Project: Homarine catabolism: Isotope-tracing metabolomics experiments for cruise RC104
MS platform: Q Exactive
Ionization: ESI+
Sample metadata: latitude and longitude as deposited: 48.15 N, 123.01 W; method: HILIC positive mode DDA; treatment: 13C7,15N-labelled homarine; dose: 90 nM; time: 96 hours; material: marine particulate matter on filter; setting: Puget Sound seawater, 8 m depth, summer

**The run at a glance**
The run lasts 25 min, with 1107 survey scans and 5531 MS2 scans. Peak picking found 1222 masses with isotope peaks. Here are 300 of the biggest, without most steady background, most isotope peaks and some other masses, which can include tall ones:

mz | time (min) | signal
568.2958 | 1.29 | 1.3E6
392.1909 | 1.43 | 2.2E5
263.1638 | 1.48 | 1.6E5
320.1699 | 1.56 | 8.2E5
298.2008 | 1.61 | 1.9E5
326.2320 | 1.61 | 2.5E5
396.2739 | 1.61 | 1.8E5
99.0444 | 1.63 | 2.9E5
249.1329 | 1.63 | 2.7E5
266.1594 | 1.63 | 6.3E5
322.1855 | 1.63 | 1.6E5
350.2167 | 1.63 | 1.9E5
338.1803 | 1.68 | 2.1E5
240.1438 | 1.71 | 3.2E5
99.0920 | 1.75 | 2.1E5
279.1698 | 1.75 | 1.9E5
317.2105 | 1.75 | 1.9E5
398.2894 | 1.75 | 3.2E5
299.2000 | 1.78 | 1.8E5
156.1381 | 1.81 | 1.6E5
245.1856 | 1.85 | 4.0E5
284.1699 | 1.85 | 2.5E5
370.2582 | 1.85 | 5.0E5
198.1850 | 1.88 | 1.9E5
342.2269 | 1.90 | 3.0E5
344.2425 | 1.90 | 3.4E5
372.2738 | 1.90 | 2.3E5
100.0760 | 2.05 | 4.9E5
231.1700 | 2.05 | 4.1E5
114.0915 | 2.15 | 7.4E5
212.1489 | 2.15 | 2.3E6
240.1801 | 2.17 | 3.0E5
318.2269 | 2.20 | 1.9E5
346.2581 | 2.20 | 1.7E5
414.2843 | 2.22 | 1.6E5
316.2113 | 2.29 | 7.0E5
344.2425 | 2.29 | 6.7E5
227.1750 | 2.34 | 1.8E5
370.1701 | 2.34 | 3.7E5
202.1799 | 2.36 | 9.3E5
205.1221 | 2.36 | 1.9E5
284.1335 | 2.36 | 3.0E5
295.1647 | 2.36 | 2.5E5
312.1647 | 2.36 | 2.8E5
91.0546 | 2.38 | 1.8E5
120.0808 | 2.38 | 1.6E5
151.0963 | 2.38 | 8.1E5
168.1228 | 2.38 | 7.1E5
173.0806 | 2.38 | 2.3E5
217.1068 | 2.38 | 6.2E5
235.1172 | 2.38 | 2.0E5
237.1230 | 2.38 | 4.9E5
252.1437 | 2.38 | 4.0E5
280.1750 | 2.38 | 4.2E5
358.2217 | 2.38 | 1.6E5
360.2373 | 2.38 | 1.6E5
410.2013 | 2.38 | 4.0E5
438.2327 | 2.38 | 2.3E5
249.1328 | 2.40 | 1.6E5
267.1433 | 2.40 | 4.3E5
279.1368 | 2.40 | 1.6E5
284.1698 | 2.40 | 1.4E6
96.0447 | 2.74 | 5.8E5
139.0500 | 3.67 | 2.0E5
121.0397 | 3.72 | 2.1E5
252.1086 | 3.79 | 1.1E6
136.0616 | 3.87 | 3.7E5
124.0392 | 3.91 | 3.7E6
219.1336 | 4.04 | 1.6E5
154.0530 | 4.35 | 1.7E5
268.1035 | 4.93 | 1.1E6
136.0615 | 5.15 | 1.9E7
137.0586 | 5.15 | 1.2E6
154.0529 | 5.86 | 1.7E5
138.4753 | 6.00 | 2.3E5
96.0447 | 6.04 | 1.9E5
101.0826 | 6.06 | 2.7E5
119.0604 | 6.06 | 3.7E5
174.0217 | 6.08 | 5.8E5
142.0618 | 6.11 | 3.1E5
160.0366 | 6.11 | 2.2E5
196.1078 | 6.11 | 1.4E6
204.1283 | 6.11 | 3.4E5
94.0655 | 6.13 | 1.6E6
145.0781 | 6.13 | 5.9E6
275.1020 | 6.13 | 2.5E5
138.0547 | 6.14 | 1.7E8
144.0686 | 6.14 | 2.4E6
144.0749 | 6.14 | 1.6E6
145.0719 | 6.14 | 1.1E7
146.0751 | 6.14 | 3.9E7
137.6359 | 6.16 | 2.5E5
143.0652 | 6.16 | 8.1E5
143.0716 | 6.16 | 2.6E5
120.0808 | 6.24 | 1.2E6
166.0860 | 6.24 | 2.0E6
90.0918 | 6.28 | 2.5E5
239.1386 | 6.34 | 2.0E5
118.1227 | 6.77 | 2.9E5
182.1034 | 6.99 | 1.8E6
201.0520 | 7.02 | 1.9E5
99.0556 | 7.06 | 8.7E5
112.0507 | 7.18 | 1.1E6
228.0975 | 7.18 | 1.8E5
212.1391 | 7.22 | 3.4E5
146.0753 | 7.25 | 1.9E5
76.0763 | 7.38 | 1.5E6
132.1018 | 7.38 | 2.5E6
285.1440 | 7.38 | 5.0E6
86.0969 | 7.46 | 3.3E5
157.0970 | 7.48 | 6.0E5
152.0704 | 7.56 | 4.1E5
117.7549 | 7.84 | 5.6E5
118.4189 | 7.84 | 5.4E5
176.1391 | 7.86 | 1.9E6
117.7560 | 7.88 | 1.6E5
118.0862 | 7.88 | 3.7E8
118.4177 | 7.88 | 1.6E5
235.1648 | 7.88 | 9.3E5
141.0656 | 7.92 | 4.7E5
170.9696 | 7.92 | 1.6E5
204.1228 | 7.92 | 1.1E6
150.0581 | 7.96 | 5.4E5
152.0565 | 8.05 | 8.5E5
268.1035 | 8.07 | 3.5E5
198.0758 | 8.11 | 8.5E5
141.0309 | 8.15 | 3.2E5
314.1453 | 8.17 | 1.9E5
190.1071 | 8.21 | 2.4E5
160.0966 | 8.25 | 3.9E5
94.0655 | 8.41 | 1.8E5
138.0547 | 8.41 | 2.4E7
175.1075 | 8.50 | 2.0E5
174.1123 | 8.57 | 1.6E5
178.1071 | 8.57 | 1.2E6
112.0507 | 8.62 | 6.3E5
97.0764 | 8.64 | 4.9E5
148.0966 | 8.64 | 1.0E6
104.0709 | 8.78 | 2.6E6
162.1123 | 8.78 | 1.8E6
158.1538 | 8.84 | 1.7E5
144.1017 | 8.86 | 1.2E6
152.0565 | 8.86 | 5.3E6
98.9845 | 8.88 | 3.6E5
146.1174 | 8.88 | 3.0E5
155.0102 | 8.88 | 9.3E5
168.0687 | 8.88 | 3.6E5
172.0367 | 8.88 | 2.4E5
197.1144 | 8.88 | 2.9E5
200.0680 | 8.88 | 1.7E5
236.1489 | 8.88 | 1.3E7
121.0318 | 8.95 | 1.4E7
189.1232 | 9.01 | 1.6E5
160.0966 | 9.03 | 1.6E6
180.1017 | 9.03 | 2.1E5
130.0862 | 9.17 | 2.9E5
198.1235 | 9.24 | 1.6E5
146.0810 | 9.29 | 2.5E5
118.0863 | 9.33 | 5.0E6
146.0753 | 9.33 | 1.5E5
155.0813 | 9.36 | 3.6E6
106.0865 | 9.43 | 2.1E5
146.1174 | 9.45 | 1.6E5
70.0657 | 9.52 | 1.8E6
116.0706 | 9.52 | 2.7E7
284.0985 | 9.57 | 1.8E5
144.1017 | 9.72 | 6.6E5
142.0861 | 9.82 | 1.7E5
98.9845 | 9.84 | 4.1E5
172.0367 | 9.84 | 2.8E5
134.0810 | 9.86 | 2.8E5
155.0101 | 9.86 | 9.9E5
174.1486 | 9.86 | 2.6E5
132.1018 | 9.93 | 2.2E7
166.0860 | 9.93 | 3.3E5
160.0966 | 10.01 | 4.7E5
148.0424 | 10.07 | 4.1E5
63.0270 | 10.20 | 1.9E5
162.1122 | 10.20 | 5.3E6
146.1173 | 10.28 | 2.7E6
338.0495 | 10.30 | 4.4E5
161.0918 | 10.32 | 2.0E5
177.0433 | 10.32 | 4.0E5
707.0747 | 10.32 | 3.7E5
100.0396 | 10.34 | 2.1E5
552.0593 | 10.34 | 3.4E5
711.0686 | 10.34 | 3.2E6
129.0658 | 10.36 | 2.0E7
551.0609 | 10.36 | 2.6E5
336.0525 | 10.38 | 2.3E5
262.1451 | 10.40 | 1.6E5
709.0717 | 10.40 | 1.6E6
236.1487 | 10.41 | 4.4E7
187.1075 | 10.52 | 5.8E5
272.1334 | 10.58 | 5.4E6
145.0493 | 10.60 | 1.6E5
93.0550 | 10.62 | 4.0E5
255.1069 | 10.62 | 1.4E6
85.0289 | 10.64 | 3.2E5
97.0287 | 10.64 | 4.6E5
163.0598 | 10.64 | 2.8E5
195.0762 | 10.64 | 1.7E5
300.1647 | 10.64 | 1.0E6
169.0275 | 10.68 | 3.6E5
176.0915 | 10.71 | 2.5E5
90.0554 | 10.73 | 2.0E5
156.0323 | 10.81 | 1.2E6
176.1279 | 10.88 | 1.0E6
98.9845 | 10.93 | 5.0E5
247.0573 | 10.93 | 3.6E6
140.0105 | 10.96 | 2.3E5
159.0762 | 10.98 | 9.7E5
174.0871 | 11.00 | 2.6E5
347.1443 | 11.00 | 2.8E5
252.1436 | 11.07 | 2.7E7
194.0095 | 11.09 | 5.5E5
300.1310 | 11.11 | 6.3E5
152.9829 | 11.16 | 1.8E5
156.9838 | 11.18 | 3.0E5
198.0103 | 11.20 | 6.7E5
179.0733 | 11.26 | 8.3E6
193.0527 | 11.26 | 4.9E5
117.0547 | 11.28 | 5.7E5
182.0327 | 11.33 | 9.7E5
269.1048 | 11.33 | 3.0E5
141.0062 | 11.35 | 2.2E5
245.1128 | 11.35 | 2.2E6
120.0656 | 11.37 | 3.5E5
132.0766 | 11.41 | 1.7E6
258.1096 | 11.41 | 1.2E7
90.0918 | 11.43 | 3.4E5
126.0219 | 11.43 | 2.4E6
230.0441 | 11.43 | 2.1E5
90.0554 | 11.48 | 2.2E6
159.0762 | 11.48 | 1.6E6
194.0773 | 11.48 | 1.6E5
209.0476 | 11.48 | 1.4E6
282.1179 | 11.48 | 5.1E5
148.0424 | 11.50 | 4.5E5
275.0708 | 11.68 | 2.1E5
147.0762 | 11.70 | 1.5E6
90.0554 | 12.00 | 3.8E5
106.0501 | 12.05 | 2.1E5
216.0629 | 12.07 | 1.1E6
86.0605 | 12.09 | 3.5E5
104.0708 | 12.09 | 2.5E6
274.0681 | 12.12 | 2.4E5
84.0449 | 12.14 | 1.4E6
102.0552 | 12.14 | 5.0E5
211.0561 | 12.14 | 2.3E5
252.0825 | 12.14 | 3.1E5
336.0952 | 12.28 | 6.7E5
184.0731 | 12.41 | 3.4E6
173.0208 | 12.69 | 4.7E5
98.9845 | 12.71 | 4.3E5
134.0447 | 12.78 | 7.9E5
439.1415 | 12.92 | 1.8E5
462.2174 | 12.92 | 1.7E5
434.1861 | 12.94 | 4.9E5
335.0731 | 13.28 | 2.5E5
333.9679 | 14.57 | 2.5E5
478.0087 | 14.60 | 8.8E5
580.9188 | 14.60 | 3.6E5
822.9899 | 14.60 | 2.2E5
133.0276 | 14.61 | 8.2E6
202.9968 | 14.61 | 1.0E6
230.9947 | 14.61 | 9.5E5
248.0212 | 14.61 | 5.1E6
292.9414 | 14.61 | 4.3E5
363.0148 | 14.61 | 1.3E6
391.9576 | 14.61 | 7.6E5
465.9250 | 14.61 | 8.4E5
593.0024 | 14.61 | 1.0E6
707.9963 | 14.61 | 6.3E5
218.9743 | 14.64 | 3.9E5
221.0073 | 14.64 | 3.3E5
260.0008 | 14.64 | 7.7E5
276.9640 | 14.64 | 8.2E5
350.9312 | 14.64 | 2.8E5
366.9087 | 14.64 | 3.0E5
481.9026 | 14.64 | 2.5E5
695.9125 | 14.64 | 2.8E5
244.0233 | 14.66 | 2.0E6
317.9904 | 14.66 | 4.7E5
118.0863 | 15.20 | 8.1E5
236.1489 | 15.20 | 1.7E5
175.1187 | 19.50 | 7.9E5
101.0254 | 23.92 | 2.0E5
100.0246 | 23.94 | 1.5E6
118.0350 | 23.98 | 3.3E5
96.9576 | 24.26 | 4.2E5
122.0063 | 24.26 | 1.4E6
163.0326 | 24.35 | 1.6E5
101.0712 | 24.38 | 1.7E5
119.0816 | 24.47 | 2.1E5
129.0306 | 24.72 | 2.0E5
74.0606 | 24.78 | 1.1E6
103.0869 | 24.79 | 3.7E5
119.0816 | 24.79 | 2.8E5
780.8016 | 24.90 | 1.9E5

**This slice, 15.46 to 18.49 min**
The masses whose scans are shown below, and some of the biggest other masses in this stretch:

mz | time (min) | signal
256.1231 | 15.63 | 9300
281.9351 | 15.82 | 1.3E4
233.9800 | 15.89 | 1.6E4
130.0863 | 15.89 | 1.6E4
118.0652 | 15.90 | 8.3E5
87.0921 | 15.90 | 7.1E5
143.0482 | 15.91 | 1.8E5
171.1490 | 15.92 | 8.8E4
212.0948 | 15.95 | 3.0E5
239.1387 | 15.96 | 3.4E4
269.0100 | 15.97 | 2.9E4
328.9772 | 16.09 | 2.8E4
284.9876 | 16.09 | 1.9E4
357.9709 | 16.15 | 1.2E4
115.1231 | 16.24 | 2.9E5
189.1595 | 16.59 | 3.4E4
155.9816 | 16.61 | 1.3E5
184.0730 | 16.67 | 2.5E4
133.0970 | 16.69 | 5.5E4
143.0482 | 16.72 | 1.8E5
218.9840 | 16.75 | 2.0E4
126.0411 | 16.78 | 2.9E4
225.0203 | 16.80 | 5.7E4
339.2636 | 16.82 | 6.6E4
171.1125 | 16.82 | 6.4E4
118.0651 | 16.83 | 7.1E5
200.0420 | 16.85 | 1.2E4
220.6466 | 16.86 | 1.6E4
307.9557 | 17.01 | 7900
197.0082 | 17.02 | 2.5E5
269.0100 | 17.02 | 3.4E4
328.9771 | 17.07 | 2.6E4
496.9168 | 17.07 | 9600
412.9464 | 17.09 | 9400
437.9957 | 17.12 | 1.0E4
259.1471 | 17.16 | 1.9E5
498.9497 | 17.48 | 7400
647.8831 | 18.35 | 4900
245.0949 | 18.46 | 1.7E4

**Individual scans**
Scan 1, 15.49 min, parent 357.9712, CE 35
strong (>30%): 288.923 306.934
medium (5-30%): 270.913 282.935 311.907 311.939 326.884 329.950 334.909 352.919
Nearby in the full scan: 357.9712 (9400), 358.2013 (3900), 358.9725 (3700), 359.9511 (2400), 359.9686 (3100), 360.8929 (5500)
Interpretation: Likely inorganic or metal-containing ion. (p = 0.80)

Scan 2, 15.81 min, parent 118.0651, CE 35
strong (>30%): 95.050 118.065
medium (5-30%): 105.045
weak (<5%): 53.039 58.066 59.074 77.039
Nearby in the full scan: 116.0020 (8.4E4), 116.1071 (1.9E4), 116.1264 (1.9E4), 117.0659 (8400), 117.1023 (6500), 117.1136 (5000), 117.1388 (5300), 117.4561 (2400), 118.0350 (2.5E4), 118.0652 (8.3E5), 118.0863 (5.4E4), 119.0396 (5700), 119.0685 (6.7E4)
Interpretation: Ion formula probably C8H8N+.

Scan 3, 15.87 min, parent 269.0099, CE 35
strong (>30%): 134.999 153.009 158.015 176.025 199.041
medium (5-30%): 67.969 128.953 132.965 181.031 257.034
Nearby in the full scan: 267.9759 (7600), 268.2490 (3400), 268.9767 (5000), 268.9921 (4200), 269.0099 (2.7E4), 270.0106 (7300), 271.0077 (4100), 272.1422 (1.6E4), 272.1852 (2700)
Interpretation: Likely metal adduct ion. (p = 0.51)

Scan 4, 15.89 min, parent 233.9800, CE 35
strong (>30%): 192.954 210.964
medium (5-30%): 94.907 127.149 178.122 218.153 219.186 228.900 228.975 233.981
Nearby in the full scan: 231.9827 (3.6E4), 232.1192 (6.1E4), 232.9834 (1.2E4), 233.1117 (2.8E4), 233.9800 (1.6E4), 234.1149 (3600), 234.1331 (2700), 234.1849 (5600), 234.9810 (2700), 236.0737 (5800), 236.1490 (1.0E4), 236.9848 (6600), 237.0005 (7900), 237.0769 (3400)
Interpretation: Likely inorganic or metal-containing ion. (p = 0.80)

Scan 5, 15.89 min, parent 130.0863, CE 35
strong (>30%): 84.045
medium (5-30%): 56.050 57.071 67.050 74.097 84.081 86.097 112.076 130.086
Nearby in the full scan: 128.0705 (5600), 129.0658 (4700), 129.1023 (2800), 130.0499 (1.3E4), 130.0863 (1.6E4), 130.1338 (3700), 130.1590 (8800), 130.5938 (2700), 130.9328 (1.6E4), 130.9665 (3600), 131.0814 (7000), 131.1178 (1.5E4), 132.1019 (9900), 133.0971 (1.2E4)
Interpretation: Likely formula C6H11NO2 ([M+H]+, ion C6H12NO2+). A better scan would help confirm this. (p = 0.80) The spectrum may be mixed.
Fragment ions: 56.050 C3H6N+ (C3H6O2 lost); 57.071 C4H9+ (C2H3NO2 lost); 74.097 C4H12N+ (C2O2 lost); 84.045 C4H6NO+ (C2H6O lost); 84.081 C5H10N+ (CH2O2 lost); 86.097 C5H12N+ (CO2 lost); 112.076 C6H10NO+ (H2O lost); 130.086 C6H12NO2+ (precursor)

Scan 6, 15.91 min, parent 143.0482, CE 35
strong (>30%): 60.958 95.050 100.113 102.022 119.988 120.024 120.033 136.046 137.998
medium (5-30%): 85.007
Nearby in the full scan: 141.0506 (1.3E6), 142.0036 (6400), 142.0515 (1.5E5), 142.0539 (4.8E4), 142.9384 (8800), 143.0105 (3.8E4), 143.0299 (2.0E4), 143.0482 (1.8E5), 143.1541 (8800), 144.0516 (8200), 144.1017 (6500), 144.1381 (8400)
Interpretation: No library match. No formula scored well. Low-mass fragments fit 95.050 C6H7O+.

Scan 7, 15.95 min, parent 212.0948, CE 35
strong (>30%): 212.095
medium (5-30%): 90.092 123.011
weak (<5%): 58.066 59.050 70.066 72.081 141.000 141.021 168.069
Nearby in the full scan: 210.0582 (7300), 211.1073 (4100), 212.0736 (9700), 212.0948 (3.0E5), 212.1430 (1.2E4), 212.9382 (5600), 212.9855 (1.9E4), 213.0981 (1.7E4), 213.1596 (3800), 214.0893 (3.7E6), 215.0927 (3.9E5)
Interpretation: The ion is C7H18NO4S+. (p = 1.00). Likely class: Organic sulfonic acids and derivatives.
Fragment ions: 58.066 C3H8N+ (C4H10O4S lost); 59.050 C3H7O+ (C4H11NO3S lost); 70.066 C4H8N+; 72.081 C4H10N+ (C3H8O4S lost); 90.092 C4H12NO+ (C3H6O3S lost); 123.011 C3H7O3S+ (C4H11NO lost); 141.021 C3H9O4S+ (C4H9N lost); 168.069 C5H14NO3S+ (C2H4O lost); 212.095 C7H18NO4S+ (precursor)

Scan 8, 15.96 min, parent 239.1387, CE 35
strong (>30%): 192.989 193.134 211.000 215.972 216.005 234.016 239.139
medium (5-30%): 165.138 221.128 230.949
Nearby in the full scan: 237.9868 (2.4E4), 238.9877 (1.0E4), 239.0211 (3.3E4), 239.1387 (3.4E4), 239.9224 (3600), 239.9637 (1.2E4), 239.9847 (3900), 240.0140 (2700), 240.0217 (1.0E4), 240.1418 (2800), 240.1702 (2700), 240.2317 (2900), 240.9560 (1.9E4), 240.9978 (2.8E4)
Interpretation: Ion formula probably C12H19N2O3+. The call may need more than this one scan. Much of the strong signal is not assigned to this ion. The spectrum may be mixed.

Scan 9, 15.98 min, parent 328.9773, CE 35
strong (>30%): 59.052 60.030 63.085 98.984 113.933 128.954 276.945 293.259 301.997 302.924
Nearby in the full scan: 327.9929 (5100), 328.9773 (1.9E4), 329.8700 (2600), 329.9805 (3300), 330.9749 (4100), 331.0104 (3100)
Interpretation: Likely inorganic or metal-containing ion. A better scan would help confirm this. (p = 0.78)

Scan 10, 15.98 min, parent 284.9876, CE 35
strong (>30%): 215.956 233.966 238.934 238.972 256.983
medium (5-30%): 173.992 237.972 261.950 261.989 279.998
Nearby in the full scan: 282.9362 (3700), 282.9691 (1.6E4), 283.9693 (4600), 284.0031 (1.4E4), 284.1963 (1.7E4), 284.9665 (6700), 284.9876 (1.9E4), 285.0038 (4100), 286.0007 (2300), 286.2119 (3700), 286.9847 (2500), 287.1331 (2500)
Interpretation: Likely inorganic or metal-containing ion. (p = 0.80)

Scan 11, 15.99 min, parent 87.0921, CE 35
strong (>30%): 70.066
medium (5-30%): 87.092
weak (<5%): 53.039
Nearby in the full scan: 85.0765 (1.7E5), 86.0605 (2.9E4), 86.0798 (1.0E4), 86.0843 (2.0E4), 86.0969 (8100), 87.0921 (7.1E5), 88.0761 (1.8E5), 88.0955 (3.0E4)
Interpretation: Likely formula C4H10N2 ([M+H]+, ion C4H11N2+). (p = 0.87).
Fragment ions: 70.066 C4H8N+ (NH3 lost); 87.092 C4H11N2+ (precursor)

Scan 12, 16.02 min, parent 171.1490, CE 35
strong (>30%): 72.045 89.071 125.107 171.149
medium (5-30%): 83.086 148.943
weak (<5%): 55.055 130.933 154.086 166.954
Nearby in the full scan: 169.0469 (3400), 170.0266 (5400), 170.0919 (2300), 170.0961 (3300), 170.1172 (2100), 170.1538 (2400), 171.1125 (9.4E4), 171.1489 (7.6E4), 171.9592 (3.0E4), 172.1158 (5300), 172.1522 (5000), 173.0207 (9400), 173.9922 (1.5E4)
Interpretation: Ion formula probably C9H19N2O+. The call may need more than this one scan. (p = 0.78) The spectrum may be mixed.
Possible structures for C9H18N2O [M+H]+ (probability): 11% 3-Cyclohexyl-1,1-dimethylurea, CN(C)C(=O)NC1CCCCC1; 89% none of these
Fragment ions: 72.045 C3H6NO+ (C6H13N lost); 83.086 C6H11+ (C3H8N2O lost); 89.071 C3H9N2O+ (C6H10 lost); 125.107 C7H13N2+ (C2H6O lost); 171.149 C9H19N2O+ (precursor)

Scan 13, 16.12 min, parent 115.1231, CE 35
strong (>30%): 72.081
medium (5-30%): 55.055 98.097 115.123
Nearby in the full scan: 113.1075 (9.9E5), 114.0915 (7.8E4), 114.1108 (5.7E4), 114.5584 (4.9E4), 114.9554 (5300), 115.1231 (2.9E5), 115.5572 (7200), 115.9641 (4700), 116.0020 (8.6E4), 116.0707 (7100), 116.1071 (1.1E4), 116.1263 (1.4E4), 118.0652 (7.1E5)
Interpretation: Likely formula C6H14N2 ([M+H]+, ion C6H15N2+). (p = 0.74).
Possible structures for C6H14N2 [M+H]+ (probability): 5% 2,4,5-trimethylimidazolidine, CC1NC(C)C(C)N1; 4% 2-methyl-1,3-diazepane, CC1NCCCCN1; 4% N'-ethenylbutane-1,4-diamine, C=CNCCCCN; 3% 2-(aziridin-1-yl)-2-methylpropan-1-amine, CC(C)(CN)N1CC1; 84% none of these
Fragment ions: 55.055 C4H7+ (C2H8N2 lost); 72.081 C4H10N+ (C2H5N lost); 98.097 C6H12N+ (NH3 lost); 115.123 C6H15N2+ (precursor)

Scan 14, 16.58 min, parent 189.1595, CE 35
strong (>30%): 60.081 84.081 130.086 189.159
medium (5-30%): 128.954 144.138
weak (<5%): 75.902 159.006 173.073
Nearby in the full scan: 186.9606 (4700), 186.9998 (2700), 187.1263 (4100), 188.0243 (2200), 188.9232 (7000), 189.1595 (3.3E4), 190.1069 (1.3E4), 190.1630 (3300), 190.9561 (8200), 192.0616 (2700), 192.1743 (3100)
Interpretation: The ion is C9H21N2O2+. (p = 1.00). Likely class: Carboxylic acids and derivatives.
Fragment ions: 60.081 C3H10N+ (C6H11NO2 lost); 84.081 C5H10N+ (C4H11NO2 lost); 130.086 C6H12NO2+ (C3H9N lost); 144.138 C8H18NO+ (CH3NO lost); 189.159 C9H21N2O2+ (precursor)

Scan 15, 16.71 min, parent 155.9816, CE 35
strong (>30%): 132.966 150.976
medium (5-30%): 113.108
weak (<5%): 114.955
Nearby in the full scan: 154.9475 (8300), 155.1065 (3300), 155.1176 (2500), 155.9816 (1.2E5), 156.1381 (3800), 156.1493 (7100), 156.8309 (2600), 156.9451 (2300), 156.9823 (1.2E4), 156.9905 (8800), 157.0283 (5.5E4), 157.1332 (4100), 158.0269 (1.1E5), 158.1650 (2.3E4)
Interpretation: Likely inorganic or metal-containing ion. (p = 0.80)

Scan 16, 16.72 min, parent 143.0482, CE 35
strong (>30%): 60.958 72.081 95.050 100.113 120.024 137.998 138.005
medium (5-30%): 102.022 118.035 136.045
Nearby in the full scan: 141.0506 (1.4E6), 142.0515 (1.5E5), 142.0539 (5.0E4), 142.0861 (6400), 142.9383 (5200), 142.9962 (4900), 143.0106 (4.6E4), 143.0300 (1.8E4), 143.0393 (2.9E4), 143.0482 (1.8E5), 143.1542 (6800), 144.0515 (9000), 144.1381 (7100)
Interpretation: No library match. No formula scored well. Low-mass fragments fit 95.050 C6H7O+.

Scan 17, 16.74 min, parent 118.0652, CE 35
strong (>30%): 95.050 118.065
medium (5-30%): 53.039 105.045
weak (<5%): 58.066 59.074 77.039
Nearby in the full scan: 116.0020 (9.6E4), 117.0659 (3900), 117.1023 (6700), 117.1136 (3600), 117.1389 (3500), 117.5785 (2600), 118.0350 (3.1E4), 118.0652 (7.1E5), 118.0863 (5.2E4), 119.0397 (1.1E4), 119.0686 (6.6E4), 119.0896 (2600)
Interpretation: Ion formula probably C8H8N+.

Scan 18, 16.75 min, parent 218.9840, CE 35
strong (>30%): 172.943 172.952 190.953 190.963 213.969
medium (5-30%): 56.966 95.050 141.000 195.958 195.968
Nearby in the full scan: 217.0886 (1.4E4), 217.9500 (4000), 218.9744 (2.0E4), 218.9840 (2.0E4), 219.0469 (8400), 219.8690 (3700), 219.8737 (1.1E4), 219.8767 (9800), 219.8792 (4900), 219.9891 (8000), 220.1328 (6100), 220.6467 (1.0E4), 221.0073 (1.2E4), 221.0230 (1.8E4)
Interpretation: Likely inorganic or metal-containing ion. (p = 0.80) The spectrum may be mixed.

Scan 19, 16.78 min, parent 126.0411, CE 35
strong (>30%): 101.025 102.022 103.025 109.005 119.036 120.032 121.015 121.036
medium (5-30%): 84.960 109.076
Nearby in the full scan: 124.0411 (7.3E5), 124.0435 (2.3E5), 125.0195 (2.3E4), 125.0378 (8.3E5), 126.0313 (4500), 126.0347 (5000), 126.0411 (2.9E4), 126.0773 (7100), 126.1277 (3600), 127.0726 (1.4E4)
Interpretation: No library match. No formula scored well.

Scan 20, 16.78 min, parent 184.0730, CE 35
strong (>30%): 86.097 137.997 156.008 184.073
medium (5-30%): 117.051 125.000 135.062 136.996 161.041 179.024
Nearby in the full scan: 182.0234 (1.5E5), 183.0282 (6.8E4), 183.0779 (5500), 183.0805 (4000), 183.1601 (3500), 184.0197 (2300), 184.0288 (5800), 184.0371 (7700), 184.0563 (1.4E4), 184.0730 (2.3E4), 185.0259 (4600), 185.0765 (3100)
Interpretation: Ion formula probably C5H15NO4P+. The call may need more than this one scan. Much of the strong signal is not assigned to this ion. The spectrum may be mixed.

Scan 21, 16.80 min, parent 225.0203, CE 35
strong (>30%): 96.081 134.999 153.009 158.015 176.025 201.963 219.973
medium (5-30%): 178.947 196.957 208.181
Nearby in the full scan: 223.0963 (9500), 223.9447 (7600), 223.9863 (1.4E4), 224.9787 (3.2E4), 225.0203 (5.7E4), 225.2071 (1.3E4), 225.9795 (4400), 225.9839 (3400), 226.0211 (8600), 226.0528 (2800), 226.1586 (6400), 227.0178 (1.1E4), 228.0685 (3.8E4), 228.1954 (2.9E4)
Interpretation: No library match. No formula scored well.

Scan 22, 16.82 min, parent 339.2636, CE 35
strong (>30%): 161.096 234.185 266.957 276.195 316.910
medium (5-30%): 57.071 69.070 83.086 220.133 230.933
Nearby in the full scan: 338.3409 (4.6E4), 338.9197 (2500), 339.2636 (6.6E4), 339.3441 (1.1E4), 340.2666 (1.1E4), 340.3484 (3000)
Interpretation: Ion formula probably C19H35N2O3+.

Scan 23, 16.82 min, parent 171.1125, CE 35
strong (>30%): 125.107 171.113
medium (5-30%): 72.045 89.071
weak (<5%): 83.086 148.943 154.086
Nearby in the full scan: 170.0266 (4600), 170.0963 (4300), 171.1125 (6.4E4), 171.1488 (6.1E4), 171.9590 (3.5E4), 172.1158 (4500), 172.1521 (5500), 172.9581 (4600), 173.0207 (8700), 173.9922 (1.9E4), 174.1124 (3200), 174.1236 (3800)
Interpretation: Likely formula C8H14N2O2 ([M+H]+, ion C8H15N2O2+). (p = 0.84) Likely class: Carboxylic acids and derivatives. The spectrum may be mixed.
Fragment ions: 72.045 C3H6NO+ (C5H9NO lost); 83.086 C6H11+ (C2H4N2O2 lost); 89.071 C3H9N2O+ (C5H6O lost); 125.107 C7H13N2+ (CH2O2 lost); 171.113 C8H15N2O2+ (precursor)

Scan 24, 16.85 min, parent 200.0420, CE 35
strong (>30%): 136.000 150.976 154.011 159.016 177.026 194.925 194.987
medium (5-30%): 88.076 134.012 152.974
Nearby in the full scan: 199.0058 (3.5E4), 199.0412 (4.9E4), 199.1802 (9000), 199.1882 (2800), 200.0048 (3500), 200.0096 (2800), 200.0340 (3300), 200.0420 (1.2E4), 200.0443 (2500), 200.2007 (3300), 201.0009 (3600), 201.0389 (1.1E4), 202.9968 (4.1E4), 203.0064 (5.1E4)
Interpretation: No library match. No formula scored well. The spectrum may be mixed.

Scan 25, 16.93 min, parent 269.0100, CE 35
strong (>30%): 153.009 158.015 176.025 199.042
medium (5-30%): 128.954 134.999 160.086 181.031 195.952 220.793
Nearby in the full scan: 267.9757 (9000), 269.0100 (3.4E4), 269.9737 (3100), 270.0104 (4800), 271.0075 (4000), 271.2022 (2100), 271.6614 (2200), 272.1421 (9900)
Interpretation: Likely metal adduct ion. (p = 0.51)

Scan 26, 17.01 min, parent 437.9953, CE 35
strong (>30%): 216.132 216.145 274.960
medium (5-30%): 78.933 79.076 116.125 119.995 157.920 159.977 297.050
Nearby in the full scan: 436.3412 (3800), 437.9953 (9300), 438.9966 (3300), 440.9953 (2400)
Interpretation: Likely inorganic or metal-containing ion. A better scan would help confirm this. (p = 0.78)

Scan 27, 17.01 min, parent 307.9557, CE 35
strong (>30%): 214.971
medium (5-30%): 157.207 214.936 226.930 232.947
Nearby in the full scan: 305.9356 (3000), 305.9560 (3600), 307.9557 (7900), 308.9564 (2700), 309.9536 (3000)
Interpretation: Likely inorganic or metal-containing ion. (p = 0.80)

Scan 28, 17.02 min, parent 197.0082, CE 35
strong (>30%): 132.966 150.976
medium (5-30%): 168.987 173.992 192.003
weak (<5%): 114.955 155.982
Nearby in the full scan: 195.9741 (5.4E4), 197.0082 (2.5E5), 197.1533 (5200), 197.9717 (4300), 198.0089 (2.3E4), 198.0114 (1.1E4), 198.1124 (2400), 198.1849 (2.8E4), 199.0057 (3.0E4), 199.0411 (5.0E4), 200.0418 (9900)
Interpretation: Likely inorganic or metal-containing ion. (p = 0.80)

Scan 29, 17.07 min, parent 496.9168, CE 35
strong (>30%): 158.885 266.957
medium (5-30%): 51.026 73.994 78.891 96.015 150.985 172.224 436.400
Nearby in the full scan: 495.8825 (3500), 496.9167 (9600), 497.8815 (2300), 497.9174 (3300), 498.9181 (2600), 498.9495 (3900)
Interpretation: Likely inorganic or metal-containing ion. A better scan would help confirm this. (p = 0.78)

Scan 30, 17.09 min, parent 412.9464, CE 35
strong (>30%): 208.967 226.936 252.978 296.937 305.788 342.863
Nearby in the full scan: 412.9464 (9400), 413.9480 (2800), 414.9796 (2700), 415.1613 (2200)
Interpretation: Likely inorganic or metal-containing ion. (p = 0.65)

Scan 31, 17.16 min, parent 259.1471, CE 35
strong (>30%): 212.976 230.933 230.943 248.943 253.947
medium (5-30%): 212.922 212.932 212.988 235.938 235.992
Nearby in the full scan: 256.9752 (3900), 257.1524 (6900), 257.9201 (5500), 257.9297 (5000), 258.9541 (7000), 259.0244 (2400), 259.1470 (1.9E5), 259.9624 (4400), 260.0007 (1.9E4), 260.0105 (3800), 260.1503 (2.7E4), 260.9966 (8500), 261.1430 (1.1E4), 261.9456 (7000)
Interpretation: Likely inorganic or metal-containing ion. (p = 0.80)

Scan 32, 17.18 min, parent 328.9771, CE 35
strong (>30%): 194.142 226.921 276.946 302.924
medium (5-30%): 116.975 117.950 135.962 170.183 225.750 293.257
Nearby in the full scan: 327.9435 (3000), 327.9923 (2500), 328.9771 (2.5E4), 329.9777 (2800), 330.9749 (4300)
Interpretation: Likely inorganic or metal-containing ion. (p = 0.65)

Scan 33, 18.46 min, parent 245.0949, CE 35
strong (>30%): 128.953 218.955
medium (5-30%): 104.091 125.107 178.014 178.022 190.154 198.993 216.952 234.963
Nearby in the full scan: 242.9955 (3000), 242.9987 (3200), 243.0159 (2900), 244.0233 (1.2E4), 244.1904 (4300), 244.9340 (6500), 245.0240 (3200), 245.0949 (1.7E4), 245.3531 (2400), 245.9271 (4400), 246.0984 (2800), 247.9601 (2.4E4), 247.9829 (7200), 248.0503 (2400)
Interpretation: The ion is C10H17N2O3S+. This ion alone may not settle the call. Much of the strong signal is not assigned to this ion.

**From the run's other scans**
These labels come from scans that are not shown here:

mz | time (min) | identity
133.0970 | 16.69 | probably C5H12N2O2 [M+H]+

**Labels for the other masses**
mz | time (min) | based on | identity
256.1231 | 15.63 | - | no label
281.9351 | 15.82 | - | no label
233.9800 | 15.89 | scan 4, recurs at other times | probably an inorganic or metal-containing ion (perhaps background, or a peak's tail)
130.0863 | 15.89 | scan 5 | probably C6H11NO2 [M+H]+ (the spectrum may be mixed)
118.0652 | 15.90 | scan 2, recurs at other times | tentatively C8H8N+ (perhaps background, or a peak's tail)
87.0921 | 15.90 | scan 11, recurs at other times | probably C4H10N2 [M+H]+ (perhaps background, or a peak's tail)
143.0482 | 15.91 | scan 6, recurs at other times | no label (perhaps background, or a peak's tail)
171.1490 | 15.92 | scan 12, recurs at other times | tentatively C9H19N2O+ (the spectrum may be mixed) (perhaps background, or a peak's tail)
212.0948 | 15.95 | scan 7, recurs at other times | C7H18NO4S+ (perhaps background, or a peak's tail)
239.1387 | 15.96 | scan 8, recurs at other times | tentatively C12H19N2O3+ (the spectrum may be mixed) (perhaps background, or a peak's tail)
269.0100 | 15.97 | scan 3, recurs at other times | probably a metal adduct ion (perhaps background, or a peak's tail)
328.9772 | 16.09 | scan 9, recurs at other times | probably an inorganic or metal-containing ion (perhaps background, or a peak's tail)
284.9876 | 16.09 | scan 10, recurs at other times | probably an inorganic or metal-containing ion (perhaps background, or a peak's tail)
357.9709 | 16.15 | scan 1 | probably an inorganic or metal-containing ion
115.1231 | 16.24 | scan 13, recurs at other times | probably C6H14N2 [M+H]+ (perhaps background, or a peak's tail)
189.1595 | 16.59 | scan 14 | C9H21N2O2+
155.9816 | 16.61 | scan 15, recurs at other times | probably an inorganic or metal-containing ion (perhaps background, or a peak's tail)
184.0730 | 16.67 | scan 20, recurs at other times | tentatively C5H15NO4P+ (the spectrum may be mixed) (perhaps background, or a peak's tail)
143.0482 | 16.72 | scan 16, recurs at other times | no label (perhaps background, or a peak's tail)
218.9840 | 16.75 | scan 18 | probably an inorganic or metal-containing ion
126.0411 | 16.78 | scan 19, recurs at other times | no label (perhaps background, or a peak's tail)
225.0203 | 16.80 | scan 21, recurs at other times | no label (perhaps background, or a peak's tail)
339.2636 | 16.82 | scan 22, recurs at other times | tentatively C19H35N2O3+ (perhaps background, or a peak's tail)
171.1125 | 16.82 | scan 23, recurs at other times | probably C8H14N2O2 [M+H]+ (the spectrum may be mixed) (perhaps background, or a peak's tail)
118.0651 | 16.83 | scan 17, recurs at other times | tentatively C8H8N+ (perhaps background, or a peak's tail)
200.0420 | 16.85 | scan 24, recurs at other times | no label (perhaps background, or a peak's tail)
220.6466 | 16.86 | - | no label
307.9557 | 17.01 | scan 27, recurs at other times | probably an inorganic or metal-containing ion (perhaps background, or a peak's tail)
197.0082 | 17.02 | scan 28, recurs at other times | probably an inorganic or metal-containing ion (perhaps background, or a peak's tail)
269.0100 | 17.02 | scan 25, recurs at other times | probably a metal adduct ion (perhaps background, or a peak's tail)
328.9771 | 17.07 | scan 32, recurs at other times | probably an inorganic or metal-containing ion (perhaps background, or a peak's tail)
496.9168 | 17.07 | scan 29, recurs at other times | probably an inorganic or metal-containing ion (perhaps background, or a peak's tail)
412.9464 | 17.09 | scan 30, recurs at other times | probably an inorganic or metal-containing ion (perhaps background, or a peak's tail)
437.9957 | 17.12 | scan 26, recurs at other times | probably an inorganic or metal-containing ion (perhaps background, or a peak's tail)
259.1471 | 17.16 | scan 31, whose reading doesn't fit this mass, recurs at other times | no label (perhaps background, or a peak's tail)
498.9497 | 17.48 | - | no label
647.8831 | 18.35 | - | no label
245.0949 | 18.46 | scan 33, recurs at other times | probably C10H17N2O3S+ (the spectrum may be mixed) (perhaps background, or a peak's tail)